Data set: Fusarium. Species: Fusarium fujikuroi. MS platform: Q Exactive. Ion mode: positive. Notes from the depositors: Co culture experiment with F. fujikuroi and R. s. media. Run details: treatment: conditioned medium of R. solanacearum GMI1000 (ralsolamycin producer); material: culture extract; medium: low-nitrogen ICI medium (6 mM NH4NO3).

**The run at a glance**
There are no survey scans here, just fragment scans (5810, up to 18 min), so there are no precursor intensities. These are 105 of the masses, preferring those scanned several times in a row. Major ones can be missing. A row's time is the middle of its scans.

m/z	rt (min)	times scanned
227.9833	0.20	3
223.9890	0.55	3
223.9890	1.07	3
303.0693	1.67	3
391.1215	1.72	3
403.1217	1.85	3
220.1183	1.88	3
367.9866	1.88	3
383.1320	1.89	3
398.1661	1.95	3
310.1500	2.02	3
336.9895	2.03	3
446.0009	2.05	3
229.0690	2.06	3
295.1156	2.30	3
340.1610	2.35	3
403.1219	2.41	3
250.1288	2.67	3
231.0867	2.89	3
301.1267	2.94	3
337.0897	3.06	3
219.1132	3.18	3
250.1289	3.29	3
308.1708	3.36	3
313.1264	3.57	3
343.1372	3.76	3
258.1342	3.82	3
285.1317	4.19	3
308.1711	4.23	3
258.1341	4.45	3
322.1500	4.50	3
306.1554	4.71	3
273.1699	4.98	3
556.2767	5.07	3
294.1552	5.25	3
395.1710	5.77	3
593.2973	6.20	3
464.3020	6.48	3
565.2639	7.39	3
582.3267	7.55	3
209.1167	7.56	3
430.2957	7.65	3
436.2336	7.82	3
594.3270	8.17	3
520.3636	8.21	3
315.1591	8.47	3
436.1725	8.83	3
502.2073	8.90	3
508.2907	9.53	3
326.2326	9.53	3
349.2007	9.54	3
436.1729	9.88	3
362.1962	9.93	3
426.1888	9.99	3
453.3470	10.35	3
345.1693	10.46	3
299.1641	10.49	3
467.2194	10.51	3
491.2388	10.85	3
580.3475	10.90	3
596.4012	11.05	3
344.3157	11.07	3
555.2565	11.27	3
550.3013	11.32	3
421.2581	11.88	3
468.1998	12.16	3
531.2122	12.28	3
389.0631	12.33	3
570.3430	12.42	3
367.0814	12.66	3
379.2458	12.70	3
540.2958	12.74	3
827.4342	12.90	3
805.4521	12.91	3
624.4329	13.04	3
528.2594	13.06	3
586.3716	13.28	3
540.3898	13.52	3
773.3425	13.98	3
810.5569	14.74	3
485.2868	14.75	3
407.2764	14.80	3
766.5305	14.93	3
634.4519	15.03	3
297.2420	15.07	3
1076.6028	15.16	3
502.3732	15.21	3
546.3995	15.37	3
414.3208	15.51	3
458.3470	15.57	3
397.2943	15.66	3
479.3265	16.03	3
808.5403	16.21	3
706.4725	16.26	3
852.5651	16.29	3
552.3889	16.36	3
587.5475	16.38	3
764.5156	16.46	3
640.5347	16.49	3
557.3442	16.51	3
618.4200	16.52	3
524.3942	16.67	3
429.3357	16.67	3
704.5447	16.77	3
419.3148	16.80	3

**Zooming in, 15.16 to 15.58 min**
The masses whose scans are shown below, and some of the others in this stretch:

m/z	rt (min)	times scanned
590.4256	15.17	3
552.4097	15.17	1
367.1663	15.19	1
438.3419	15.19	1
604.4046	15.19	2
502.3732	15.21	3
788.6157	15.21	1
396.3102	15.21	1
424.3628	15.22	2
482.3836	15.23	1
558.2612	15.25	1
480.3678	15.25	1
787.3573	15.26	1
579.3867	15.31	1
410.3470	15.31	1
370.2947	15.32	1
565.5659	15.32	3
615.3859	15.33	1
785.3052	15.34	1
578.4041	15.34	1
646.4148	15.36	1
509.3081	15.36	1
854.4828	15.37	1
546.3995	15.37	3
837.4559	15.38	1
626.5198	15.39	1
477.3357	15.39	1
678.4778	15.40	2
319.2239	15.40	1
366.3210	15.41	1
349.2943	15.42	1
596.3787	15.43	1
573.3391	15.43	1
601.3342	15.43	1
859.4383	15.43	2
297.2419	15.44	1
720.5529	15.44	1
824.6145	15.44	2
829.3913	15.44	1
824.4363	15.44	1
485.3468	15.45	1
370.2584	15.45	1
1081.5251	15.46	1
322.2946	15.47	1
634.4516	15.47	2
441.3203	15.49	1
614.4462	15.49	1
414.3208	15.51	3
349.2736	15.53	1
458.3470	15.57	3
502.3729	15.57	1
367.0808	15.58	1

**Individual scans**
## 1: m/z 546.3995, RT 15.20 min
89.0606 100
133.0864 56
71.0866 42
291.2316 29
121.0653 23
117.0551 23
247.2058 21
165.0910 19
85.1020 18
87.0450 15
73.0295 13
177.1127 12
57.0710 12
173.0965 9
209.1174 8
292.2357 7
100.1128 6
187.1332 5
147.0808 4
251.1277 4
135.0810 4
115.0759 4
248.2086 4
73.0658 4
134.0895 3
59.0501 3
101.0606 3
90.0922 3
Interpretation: Composition C29H56NO8+; not identified further. Likely class: Benzene and substituted derivatives.
Peak assignments: 291.2316 C19H31O2+; 251.1277 C14H19O4+; 247.2058 C17H27O+; 209.1174 C12H17O3+; 187.1332 C10H19O3+; 173.0965 C12H13O+; 165.0910 C10H13O2+; 147.0808 C10H11O+; 117.0551 C5H9O3+; 87.0450 C4H7O2+; 85.1020 C6H13+; 73.0295 C3H5O2+; 71.0866 C5H11+; 57.0710 C4H9+

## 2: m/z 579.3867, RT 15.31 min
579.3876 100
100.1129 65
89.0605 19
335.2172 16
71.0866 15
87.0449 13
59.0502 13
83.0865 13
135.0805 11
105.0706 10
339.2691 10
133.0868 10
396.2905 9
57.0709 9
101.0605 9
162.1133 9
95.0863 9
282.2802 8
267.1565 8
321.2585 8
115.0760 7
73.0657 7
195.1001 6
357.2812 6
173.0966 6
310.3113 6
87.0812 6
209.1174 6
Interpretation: Small ions: 162.1133 C7H16NO3+, 133.0868 C6H13O3+, 115.0760 C6H11O2+, 105.0706 C8H9+, 101.0605 C5H9O2+, 100.1129 C6H14N+, 95.0863 C7H11+, 89.0605 C4H9O2+, 87.0812 C5H11O+, 87.0449 C4H7O2+, 83.0865 C6H11+, 73.0657 C4H9O+, 71.0866 C5H11+, 59.0502 C3H7O+, 57.0709 C4H9+. Formula: undetermined. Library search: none.

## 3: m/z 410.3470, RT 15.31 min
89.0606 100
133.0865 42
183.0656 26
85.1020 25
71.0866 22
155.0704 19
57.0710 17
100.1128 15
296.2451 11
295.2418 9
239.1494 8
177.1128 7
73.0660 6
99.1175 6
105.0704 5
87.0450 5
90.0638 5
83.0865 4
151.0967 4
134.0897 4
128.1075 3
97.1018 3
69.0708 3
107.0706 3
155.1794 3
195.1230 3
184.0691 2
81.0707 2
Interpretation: Likely formula C21H44O6 ([M+NH4]+, ion C21H48NO6+). Likely class: Organooxygen compounds.
Structure candidates for C21H44O6 [M+NH4]+, most likely first: 2-[2-[2-[2-(2-undecoxyethoxy)ethoxy]ethoxy]ethoxy]ethanol, CCCCCCCCCCCOCCOCCOCCOCCOCCO 44%; CCCCCCCC(C)CCOCCOCCOCCOCCOCCO 7%; CCCCCCC(C)CCCOCCOCCOCCOCCOCCO 5%; CCCCCCCCC(C)COCCOCCOCCOCCOCCO 5%; CC(C)CCCCCCCCOCCOCCOCCOCCOCCO 4%; other 35%
Peak assignments: 239.1494 C10H23O6+ loss of C11H25N; 155.0704 C8H11O3+; 105.0704 C8H9+; 99.1175 C7H15+; 87.0450 C4H7O2+; 85.1020 C6H13+; 73.0660 C4H9O+; 71.0866 C5H11+; 57.0710 C4H9+

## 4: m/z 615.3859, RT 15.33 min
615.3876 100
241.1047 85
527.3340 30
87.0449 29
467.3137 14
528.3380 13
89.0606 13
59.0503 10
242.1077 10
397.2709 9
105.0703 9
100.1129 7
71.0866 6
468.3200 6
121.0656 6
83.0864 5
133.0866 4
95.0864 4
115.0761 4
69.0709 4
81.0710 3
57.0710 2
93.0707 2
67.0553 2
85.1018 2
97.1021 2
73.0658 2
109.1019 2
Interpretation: Tentative composition C34H56NaO8+.
Peak assignments: 615.3876 precursor; 527.3340 C30H48NaO6+ loss of C4H8O2; 467.3137 C28H44NaO4+ loss of C6H12O4; 397.2709 C24H38NaO3+; 241.1047 C10H18NaO5+; 115.0761 C6H11O2+; 105.0703 C8H9+; 95.0864 C7H11+; 87.0449 C4H7O2+; 83.0864 C6H11+; 71.0866 C5H11+; 69.0709 C5H9+; 59.0503 C3H7O+

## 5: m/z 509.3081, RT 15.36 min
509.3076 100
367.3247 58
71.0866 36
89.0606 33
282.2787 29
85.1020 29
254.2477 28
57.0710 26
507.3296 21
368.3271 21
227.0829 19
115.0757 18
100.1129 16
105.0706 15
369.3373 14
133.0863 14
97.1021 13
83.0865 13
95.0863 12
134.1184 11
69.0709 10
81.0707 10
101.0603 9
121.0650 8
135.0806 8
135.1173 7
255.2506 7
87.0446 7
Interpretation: Small ions: 135.1173 C10H15+, 134.1184 C6H16NO2+, 133.0863 C6H13O3+, 115.0757 C6H11O2+, 105.0706 C8H9+, 101.0603 C5H9O2+, 100.1129 C6H14N+, 97.1021 C7H13+, 95.0863 C7H11+, 89.0606 C4H9O2+, 87.0446 C4H7O2+, 85.1020 C6H13+, 83.0865 C6H11+, 81.0707 C6H9+, 71.0866 C5H11+, 69.0709 C5H9+. Formula: undetermined. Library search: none.

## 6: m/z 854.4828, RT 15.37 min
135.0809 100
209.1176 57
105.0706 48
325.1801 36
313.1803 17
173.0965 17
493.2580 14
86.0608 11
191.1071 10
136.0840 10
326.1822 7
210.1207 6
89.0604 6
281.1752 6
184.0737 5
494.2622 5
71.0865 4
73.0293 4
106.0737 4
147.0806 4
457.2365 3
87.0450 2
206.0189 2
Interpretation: Small ions: 105.0706 C8H9+, 89.0604 C4H9O2+, 86.0608 C4H8NO+. Formula: undetermined. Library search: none.

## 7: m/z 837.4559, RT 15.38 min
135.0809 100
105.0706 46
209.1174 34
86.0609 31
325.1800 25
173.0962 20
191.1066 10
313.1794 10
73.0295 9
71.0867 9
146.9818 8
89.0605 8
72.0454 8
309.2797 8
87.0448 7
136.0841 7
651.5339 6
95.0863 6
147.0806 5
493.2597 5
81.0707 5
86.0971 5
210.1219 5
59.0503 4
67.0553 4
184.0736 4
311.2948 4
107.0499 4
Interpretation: Small ions: 105.0706 C8H9+, 95.0863 C7H11+, 89.0605 C4H9O2+, 87.0448 C4H7O2+, 86.0609 C4H8NO+, 73.0295 C3H5O2+, 72.0454 C3H6NO+. Formula: undetermined. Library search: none.

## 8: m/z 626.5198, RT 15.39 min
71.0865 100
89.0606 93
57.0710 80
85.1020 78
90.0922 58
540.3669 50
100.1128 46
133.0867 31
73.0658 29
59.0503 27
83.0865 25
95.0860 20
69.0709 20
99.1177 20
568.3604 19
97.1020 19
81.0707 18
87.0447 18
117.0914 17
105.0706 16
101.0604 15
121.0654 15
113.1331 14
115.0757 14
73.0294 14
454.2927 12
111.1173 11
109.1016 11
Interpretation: Composition C33H72NO9+; not identified further. Likely class: Organooxygen compounds.
Peak assignments: 117.0914 C6H13O2+; 115.0757 C6H11O2+; 113.1331 C8H17+; 111.1173 C8H15+; 109.1016 C8H13+; 105.0706 C8H9+; 101.0604 C5H9O2+; 99.1177 C7H15+; 97.1020 C7H13+; 95.0860 C7H11+; 87.0447 C4H7O2+; 85.1020 C6H13+; 83.0865 C6H11+; 81.0707 C6H9+; 73.0658 C4H9O+; 73.0294 C3H5O2+; 71.0865 C5H11+; 69.0709 C5H9+; 59.0503 C3H7O+; 57.0710 C4H9+

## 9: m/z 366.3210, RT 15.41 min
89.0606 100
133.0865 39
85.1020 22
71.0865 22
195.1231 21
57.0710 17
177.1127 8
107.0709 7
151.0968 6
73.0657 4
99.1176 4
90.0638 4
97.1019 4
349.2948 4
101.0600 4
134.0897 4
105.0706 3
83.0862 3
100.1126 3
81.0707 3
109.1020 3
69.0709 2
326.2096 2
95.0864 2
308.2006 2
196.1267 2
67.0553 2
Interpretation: Likely formula C19H40O5 ([M+NH4]+, ion C19H44NO5+). Likely class: Organooxygen compounds.
Structure candidates for C19H40O5 [M+NH4]+, most likely first: 2-[2-[2-(2-undecoxyethoxy)ethoxy]ethoxy]ethanol, CCCCCCCCCCCOCCOCCOCCOCCO 50%; 2-[2-[2-[2-(9-methyldecoxy)ethoxy]ethoxy]ethoxy]ethanol, CC(C)CCCCCCCCOCCOCCOCCOCCO 4%; other 46%
Peak assignments: 195.1231 C8H19O5+ loss of C11H25N; 151.0968 C6H15O4+; 107.0709 C4H11O3+; 99.1176 C7H15+; 85.1020 C6H13+; 73.0657 C4H9O+; 71.0865 C5H11+; 57.0710 C4H9+

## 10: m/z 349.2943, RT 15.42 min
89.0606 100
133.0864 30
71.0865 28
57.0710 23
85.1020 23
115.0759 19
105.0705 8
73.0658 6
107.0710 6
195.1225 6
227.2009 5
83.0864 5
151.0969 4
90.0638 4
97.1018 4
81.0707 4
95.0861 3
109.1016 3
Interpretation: Appears at about the same time as scan 9, and the two masses fit one molecule, C19H40O5, as [M+NH4]+ there and [M+H]+ here. Tentatively 2-[2-[2-(2-undecoxyethoxy)ethoxy]ethoxy]ethanol, CCCCCCCCCCCOCCOCCOCCOCCO or a related isomer (C19H40O5, [M+H]+). Likely class: Organooxygen compounds.
Peak assignments: 195.1225 C8H19O5+ loss of C11H22; 151.0969 C6H15O4+ loss of C13H26O; 115.0759 C6H11O2+; 107.0710 C4H11O3+; 105.0705 C8H9+; 85.1020 C6H13+; 83.0864 C6H11+; 73.0658 C4H9O+; 71.0865 C5H11+; 57.0710 C4H9+

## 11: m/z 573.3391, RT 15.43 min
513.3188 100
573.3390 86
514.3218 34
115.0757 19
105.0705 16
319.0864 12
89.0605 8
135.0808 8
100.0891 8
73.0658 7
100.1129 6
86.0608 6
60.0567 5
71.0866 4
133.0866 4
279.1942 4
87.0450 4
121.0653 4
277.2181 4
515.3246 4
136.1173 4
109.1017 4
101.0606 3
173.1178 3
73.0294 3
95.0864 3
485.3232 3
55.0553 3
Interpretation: Likely formula C31H50O8 ([M+Na]+, ion C31H50NaO8+). Likely class: Steroids and steroid derivatives.
Peak assignments: 573.3390 precursor; 513.3188 C29H46NaO6+ loss of C2H4O2; 279.1942 C15H28NaO3+; 115.0757 C6H11O2+; 105.0705 C8H9+; 87.0450 C4H7O2+; 73.0658 C4H9O+; 71.0866 C5H11+

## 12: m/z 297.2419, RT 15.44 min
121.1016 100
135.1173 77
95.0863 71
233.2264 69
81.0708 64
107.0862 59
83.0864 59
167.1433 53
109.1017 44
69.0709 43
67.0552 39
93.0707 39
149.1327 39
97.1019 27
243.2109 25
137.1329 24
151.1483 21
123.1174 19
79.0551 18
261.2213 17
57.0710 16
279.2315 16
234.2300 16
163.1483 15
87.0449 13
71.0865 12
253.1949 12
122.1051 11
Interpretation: Composition C18H33O3+; not identified further.
Peak assignments: 279.2315 C18H31O2+ loss of H2O; 261.2213 C18H29O+ loss of 2 H2O; 243.2109 C18H27+ loss of 3 H2O; 233.2264 C17H29+ loss of CH2O2 + H2O; 167.1433 C11H19O+ loss of C7H14O2; 163.1483 C12H19+ loss of C6H14O3; 151.1483 C11H19+ loss of C7H14O3; 149.1327 C11H17+ loss of C7H16O3; 137.1329 C10H17+ loss of C8H16O3; 135.1173 C10H15+ loss of C8H18O3; 123.1174 C9H15+ loss of C9H18O3; 121.1016 C9H13+ loss of C9H20O3; 109.1017 C8H13+ loss of C10H20O3; 107.0862 C8H11+ loss of C10H22O3; 97.1019 C7H13+; 95.0863 C7H11+; 93.0707 C7H9+; 87.0449 C4H7O2+; 83.0864 C6H11+; 81.0708 C6H9+; 79.0551 C6H7+; 71.0865 C5H11+; 69.0709 C5H9+; 67.0552 C5H7+; 57.0710 C4H9+

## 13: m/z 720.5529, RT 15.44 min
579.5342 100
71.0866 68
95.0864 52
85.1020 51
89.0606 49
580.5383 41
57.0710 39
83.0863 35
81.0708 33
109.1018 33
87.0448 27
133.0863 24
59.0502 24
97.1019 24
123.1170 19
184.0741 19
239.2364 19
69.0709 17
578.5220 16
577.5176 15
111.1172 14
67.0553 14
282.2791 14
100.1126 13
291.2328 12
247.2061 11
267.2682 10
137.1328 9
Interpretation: Composition C39H79NO8P+; not identified further. Likely class: Glycerophospholipids.
Peak assignments: 579.5342 C37H71O4+ loss of C2H8NO4P; 291.2328 C19H31O2+; 282.2791 C18H36NO+; 267.2682 C18H35O+; 247.2061 C17H27O+; 239.2364 C16H31O+; 184.0741 C5H15NO4P+; 137.1328 C10H17+; 123.1170 C9H15+; 111.1172 C8H15+; 109.1018 C8H13+; 100.1126 C6H14N+; 97.1019 C7H13+; 95.0864 C7H11+; 87.0448 C4H7O2+; 85.1020 C6H13+; 83.0863 C6H11+; 81.0708 C6H9+; 71.0866 C5H11+; 69.0709 C5H9+; 67.0553 C5H7+; 59.0502 C3H7O+; 57.0710 C4H9+

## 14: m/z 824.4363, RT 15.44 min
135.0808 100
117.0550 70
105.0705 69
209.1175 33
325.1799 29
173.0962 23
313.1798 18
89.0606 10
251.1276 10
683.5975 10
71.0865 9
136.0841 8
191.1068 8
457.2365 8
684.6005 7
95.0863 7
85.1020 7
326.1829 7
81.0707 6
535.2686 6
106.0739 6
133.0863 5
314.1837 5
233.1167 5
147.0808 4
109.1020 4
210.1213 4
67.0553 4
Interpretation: Small ions: 117.0550 C5H9O3+, 105.0705 C8H9+, 95.0863 C7H11+, 89.0606 C4H9O2+, 85.1020 C6H13+, 81.0707 C6H9+, 71.0865 C5H11+. Formula: undetermined. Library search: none.

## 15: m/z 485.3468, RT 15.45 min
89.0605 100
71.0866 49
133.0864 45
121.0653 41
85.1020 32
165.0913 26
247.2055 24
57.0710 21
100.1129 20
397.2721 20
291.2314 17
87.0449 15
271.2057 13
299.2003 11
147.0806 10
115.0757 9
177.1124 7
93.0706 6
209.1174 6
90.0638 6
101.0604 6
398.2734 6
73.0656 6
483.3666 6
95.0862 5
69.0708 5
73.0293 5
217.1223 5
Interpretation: Tentatively CCCCCCCCCc1ccc(OCCOCCOCCOCCOCCOCCO)cc1 or a related isomer (C27H48O7, [M+H]+).
Structure candidates for C27H48O7 [M+H]+, most likely first: CCCCCCCCCc1ccc(OCCOCCOCCOCCOCCOCCO)cc1 37%; CCCCCCCCCc1ccccc1OCCOCCOCCOCCOCCOCCO 5%; CCCCCCC(C)(C)c1ccc(OCCOCCOCCOCCOCCOCCO)cc1 4%; other 54%
Peak assignments: 291.2314 C19H31O2+ loss of C8H18O5; 247.2055 C17H27O+; 217.1223 C14H17O2+; 209.1174 C12H17O3+; 165.0913 C10H13O2+; 147.0806 C10H11O+; 115.0757 C6H11O2+; 101.0604 C5H9O2+; 95.0862 C7H11+; 93.0706 C7H9+; 87.0449 C4H7O2+; 85.1020 C6H13+; 73.0656 C4H9O+; 73.0293 C3H5O2+; 71.0866 C5H11+; 69.0708 C5H9+; 57.0710 C4H9+

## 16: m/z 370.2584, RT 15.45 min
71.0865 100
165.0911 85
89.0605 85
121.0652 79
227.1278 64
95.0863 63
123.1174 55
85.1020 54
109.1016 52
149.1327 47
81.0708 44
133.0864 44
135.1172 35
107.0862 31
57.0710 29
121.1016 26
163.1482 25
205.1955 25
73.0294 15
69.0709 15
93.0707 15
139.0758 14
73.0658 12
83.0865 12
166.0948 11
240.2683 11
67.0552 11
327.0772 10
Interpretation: Likely formula C20H32O5 ([M+NH4]+, ion C20H36NO5+).
Peak assignments: 240.2683 C16H34N+ loss of C4H2O5; 227.1278 C12H19O4+ loss of C8H17NO; 205.1955 C15H25+ loss of C5H11NO5; 165.0911 C10H13O2+; 163.1482 C12H19+; 149.1327 C11H17+; 139.0758 C8H11O2+; 135.1172 C10H15+; 123.1174 C9H15+; 121.1016 C9H13+; 109.1016 C8H13+; 107.0862 C8H11+; 95.0863 C7H11+; 93.0707 C7H9+; 85.1020 C6H13+; 83.0865 C6H11+; 81.0708 C6H9+; 73.0658 C4H9O+; 73.0294 C3H5O2+; 71.0865 C5H11+; 69.0709 C5H9+; 67.0552 C5H7+; 57.0710 C4H9+

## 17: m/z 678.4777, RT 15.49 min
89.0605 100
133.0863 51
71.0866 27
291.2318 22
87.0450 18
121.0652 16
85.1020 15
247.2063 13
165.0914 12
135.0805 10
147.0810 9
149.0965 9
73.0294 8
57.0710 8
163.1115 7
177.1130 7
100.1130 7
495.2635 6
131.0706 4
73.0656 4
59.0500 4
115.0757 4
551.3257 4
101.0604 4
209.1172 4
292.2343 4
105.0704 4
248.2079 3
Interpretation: Tentatively CCCCCCCCCc1ccc(OCCOCCOCCOCCOCCOCCOCCOCCOCCOCCO)cc1 or a related isomer (C35H64O11, [M+NH4]+).
Structure candidates for C35H64O11 [M+NH4]+, most likely first: CCCCCCCCCc1ccc(OCCOCCOCCOCCOCCOCCOCCOCCOCCOCCO)cc1 17%; CCCCCCC(C)(C)c1ccc(OCCOCCOCCOCCOCCOCCOCCOCCOCCOCCO)cc1 14%; CC(C)CC(C)CC(C)c1ccc(OCCOCCOCCOCCOCCOCCOCCOCCOCCOCCO)cc1 6%; other 63%
Peak assignments: 291.2318 C19H31O2+; 247.2063 C17H27O+; 177.1130 C8H17O4+; 165.0914 C10H13O2+; 163.1115 C11H15O+; 149.0965 C10H13O+; 147.0810 C10H11O+; 133.0863 C6H13O3+; 131.0706 C6H11O3+; 115.0757 C6H11O2+; 89.0605 C4H9O2+; 87.0450 C4H7O2+; 85.1020 C6H13+; 73.0656 C4H9O+; 73.0294 C3H5O2+; 71.0866 C5H11+; 59.0500 C3H7O+; 57.0710 C4H9+

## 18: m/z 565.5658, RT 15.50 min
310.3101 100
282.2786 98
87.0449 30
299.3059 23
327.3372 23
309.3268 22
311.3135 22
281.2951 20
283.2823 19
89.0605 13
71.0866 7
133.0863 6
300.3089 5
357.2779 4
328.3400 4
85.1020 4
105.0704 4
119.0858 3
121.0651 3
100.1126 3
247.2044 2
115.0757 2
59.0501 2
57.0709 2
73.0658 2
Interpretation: Likely N-[2-(hexadecanoylamino)ethyl]octadecanamide, CCCCCCCCCCCCCCCCCC(=O)NCCNC(=O)CCCCCCCCCCCCCCC or a close isomer (C36H72N2O2, [M+H]+).
Peak assignments: 327.3372 C20H43N2O+; 310.3101 C20H40NO+; 309.3268 C20H41N2+; 299.3059 C18H39N2O+; 282.2786 C18H36NO+; 281.2951 C18H37N2+; 87.0449 C4H7O2+; 71.0866 C5H11+

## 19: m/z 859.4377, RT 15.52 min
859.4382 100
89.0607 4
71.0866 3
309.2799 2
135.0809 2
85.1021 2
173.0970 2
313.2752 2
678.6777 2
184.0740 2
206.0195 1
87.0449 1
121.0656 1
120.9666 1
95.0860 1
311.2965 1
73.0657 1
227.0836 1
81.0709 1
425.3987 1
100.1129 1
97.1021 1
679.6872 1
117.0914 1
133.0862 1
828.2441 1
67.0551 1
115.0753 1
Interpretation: Small ions: 117.0914 C6H13O2+, 100.1129 C6H14N+, 97.1021 C7H13+, 95.0860 C7H11+, 89.0607 C4H9O2+, 87.0449 C4H7O2+, 85.1021 C6H13+, 81.0709 C6H9+, 73.0657 C4H9O+, 71.0866 C5H11+, 67.0551 C5H7+. Formula: undetermined. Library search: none.

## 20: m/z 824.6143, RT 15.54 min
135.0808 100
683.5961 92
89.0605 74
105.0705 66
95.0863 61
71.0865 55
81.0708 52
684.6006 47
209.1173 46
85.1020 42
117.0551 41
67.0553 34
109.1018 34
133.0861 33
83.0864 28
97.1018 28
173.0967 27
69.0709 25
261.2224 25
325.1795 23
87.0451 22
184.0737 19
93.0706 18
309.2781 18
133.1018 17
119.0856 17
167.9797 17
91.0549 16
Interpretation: Composition C47H87NO8P+; not identified further. Likely class: Glycerophospholipids.
Peak assignments: 683.5961 C45H79O4+ loss of C2H8NO4P; 309.2781 C20H37O2+; 261.2224 C18H29O+; 209.1173 C12H17O3+; 184.0737 C5H15NO4P+; 173.0967 C12H13O+; 133.1018 C10H13+; 119.0856 C9H11+; 117.0551 C5H9O3+; 109.1018 C8H13+; 105.0705 C8H9+; 97.1018 C7H13+; 95.0863 C7H11+; 93.0706 C7H9+; 91.0549 C7H7+; 87.0451 C4H7O2+; 85.1020 C6H13+; 83.0864 C6H11+; 81.0708 C6H9+; 71.0865 C5H11+; 69.0709 C5H9+; 67.0553 C5H7+

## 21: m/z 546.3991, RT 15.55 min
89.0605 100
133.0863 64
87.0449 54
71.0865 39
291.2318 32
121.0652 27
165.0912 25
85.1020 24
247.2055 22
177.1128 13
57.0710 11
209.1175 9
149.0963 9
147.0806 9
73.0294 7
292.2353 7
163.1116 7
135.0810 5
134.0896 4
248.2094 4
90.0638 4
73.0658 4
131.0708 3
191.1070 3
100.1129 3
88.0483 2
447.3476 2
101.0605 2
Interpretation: Tentatively CCCCCCCCCc1ccc(OCCOCCOCCOCCOCCOCCOCCO)cc1 or a related isomer (C29H52O8, [M+NH4]+). Likely class: Benzene and substituted derivatives.
Structure candidates for C29H52O8 [M+NH4]+, most likely first: CCCCCCCCCc1ccc(OCCOCCOCCOCCOCCOCCOCCO)cc1 22%; CCCCCCC(C)(C)c1ccc(OCCOCCOCCOCCOCCOCCOCCO)cc1 18%; other 60%
Peak assignments: 291.2318 C19H31O2+; 247.2055 C17H27O+; 209.1175 C12H17O3+; 165.0912 C10H13O2+; 163.1116 C11H15O+; 149.0963 C10H13O+; 147.0806 C10H11O+; 87.0449 C4H7O2+; 85.1020 C6H13+; 73.0294 C3H5O2+; 71.0865 C5H11+; 57.0710 C4H9+

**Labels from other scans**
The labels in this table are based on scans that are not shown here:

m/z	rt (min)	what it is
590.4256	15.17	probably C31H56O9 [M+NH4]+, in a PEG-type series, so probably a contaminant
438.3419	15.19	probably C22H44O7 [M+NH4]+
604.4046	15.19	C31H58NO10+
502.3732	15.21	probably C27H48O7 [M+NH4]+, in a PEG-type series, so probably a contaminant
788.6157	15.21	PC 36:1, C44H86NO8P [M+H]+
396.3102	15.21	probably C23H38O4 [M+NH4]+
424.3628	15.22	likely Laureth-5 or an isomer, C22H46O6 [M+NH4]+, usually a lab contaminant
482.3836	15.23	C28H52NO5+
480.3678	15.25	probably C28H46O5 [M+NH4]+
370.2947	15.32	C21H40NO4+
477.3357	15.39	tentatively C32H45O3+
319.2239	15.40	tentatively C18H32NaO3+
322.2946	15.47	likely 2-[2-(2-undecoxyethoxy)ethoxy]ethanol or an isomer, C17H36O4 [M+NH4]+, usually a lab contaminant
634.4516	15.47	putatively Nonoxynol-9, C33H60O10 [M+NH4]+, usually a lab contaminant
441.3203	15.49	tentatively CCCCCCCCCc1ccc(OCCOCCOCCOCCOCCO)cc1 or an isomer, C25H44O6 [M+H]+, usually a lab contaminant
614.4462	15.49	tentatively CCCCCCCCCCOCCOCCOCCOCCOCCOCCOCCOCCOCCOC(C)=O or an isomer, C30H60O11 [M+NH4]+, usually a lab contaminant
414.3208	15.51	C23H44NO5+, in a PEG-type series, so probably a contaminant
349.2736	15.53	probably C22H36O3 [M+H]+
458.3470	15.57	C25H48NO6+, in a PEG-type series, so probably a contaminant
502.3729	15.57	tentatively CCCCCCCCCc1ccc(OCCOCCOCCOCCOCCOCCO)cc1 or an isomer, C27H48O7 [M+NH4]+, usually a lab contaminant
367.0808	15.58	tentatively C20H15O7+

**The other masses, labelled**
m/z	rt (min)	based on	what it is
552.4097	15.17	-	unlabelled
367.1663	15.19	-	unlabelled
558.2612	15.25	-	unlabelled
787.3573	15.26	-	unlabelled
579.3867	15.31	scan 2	unlabelled
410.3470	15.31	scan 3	probably C21H44O6 [M+NH4]+
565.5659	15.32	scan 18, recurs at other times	likely N-[2-(hexadecanoylamino)ethyl]octadecanamide or an isomer, C36H72N2O2 [M+H]+, usually a lab contaminant (perhaps background, or a peak's tail)
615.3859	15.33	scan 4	tentatively C34H56NaO8+
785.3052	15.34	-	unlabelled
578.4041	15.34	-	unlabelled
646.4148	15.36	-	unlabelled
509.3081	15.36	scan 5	unlabelled
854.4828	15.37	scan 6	unlabelled
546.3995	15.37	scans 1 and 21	tentatively CCCCCCCCCc1ccc(OCCOCCOCCOCCOCCOCCOCCO)cc1 or an isomer, C29H52O8 [M+NH4]+, usually a lab contaminant
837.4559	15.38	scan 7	unlabelled
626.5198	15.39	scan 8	C33H72NO9+
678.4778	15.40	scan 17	tentatively CCCCCCCCCc1ccc(OCCOCCOCCOCCOCCOCCOCCOCCOCCOCCO)cc1 or an isomer, C35H64O11 [M+NH4]+, usually a lab contaminant
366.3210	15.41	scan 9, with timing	probably [M+NH4]+ of the molecule that gives 349.2943 (C19H40O5), usually a lab contaminant
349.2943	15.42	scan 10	tentatively 2-[2-[2-(2-undecoxyethoxy)ethoxy]ethoxy]ethanol or an isomer, C19H40O5 [M+H]+, usually a lab contaminant
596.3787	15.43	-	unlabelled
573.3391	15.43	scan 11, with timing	probably C31H50O8 [M+Na]+, though it may just be [M+2Na-H]+ of the molecule that gives 546.3995 (tentatively CCCCCCCCCc1ccc(OCCOCCOCCOCCOCCOCCOCCO)cc1 or an isomer), usually a lab contaminant
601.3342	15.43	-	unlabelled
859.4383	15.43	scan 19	unlabelled
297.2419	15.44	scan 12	C18H33O3+
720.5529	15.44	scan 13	C39H79NO8P+
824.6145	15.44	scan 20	C47H87NO8P+
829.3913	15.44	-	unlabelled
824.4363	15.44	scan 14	unlabelled
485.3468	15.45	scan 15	tentatively CCCCCCCCCc1ccc(OCCOCCOCCOCCOCCOCCO)cc1 or an isomer, C27H48O7 [M+H]+, usually a lab contaminant
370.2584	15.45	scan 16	probably C20H32O5 [M+NH4]+
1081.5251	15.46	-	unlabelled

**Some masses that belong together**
- At 15.42 min, 2 masses probably come from one molecule, tentatively 2-[2-[2-(2-undecoxyethoxy)ethoxy]ethoxy]ethanol or an isomer (C19H40O5), usually a lab contaminant: 349.2943 [M+H]+ and 366.3210 [M+NH4]+.